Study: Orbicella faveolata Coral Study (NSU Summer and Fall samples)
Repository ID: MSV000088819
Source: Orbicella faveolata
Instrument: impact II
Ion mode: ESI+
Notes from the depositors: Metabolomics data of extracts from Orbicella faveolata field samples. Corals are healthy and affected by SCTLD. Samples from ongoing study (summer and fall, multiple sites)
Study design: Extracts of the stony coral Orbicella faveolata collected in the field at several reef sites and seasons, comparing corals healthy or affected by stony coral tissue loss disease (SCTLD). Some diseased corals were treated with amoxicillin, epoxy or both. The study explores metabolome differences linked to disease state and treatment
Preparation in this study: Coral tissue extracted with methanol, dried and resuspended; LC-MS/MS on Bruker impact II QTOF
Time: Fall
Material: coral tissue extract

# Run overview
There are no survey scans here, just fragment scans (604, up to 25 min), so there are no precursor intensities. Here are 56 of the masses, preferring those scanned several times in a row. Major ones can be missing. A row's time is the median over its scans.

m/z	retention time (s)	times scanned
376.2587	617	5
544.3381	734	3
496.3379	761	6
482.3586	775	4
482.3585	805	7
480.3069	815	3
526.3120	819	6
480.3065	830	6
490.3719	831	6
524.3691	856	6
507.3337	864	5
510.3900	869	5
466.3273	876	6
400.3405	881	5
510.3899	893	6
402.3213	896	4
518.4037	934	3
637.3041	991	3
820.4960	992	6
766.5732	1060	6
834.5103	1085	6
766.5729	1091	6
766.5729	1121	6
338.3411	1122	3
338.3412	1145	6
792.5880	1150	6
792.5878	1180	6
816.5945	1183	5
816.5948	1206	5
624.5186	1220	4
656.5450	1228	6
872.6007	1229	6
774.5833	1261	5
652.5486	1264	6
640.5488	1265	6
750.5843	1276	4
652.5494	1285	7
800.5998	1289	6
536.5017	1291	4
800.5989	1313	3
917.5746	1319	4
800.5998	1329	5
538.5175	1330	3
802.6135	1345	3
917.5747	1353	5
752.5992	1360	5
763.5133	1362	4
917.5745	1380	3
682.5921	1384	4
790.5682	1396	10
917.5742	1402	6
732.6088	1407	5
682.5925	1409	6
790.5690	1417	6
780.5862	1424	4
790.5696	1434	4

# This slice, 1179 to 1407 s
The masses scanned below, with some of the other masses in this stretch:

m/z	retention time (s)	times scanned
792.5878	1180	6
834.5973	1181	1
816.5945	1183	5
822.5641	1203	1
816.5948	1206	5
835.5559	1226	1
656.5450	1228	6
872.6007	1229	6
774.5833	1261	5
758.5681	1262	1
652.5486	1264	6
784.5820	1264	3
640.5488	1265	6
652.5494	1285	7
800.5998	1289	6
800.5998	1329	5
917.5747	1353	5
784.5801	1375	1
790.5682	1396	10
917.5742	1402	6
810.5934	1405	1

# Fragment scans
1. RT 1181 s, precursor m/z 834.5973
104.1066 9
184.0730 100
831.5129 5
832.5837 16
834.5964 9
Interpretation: Ion C48H85NO8P+, likely [M+H]+ of C48H84NO8P; structure open.
Annotated peaks:
- 834.5964 precursor
- 104.1066 C5H14NO+

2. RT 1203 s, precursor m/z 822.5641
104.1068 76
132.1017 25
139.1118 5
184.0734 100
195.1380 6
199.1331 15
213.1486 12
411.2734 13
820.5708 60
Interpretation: Probably PC 38:6;O, C46H80NO9P, as [M+H]+.
Annotated peaks:
- 411.2734 C23H39O6+
- 213.1486 C12H21O3+
- 199.1331 C11H19O3+
- 195.1380 C12H19O2+
- 139.1118 C9H15O+
- 132.1017 C6H14NO2+
- 104.1068 C5H14NO+

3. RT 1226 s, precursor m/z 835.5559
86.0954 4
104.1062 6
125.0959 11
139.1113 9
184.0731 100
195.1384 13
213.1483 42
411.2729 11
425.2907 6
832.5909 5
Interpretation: Tentatively the lipid PC 38:8;O (C46H76NO9P, [M+NH4]+).
Annotated peaks:
- 213.1483 C12H21O3+
- 139.1113 C9H15O+
- 125.0959 C8H13O+
- 104.1062 C5H14NO+
- 86.0954 C5H12N+

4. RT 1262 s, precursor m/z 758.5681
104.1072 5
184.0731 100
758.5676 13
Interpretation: Tentatively the lipid PC 34:2 (C42H80NO8P, [M+H]+). A better scan would help confirm this.
Annotated peaks:
- 758.5676 precursor
- 104.1072 C5H14NO+

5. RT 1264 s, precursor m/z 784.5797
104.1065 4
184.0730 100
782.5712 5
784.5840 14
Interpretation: Ion C44H83NO8P+, likely [M+H]+ of C44H82NO8P; structure open.
Annotated peaks:
- 784.5840 precursor
- 104.1065 C5H14NO+

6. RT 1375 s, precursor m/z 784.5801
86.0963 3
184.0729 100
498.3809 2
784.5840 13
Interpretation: Ion C44H83NO8P+, likely [M+H]+ of C44H82NO8P; structure open.

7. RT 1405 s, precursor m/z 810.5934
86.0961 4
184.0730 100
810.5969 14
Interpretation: Ion C46H85NO8P+, likely [M+H]+ of C46H84NO8P; structure open.

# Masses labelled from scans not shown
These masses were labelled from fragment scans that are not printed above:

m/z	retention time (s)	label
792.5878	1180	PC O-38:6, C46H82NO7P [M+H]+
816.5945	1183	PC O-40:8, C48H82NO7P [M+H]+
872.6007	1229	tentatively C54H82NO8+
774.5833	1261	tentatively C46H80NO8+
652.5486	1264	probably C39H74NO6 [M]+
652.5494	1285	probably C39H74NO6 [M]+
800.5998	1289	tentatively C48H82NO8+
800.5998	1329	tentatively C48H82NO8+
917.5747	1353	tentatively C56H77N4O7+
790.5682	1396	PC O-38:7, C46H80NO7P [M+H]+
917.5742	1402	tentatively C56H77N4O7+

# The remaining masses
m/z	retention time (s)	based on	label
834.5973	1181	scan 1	probably C48H84NO8P [M+H]+
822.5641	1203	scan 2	likely PC 38:6;O, C46H80NO9P [M+H]+
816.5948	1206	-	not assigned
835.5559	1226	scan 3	tentatively PC 38:8;O, C46H76NO9P [M+NH4]+
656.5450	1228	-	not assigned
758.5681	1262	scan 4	tentatively PC 34:2, C42H80NO8P [M+H]+
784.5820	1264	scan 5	probably C44H82NO8P [M+H]+
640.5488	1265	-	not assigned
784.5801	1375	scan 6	probably C44H82NO8P [M+H]+
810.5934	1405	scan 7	probably C46H84NO8P [M+H]+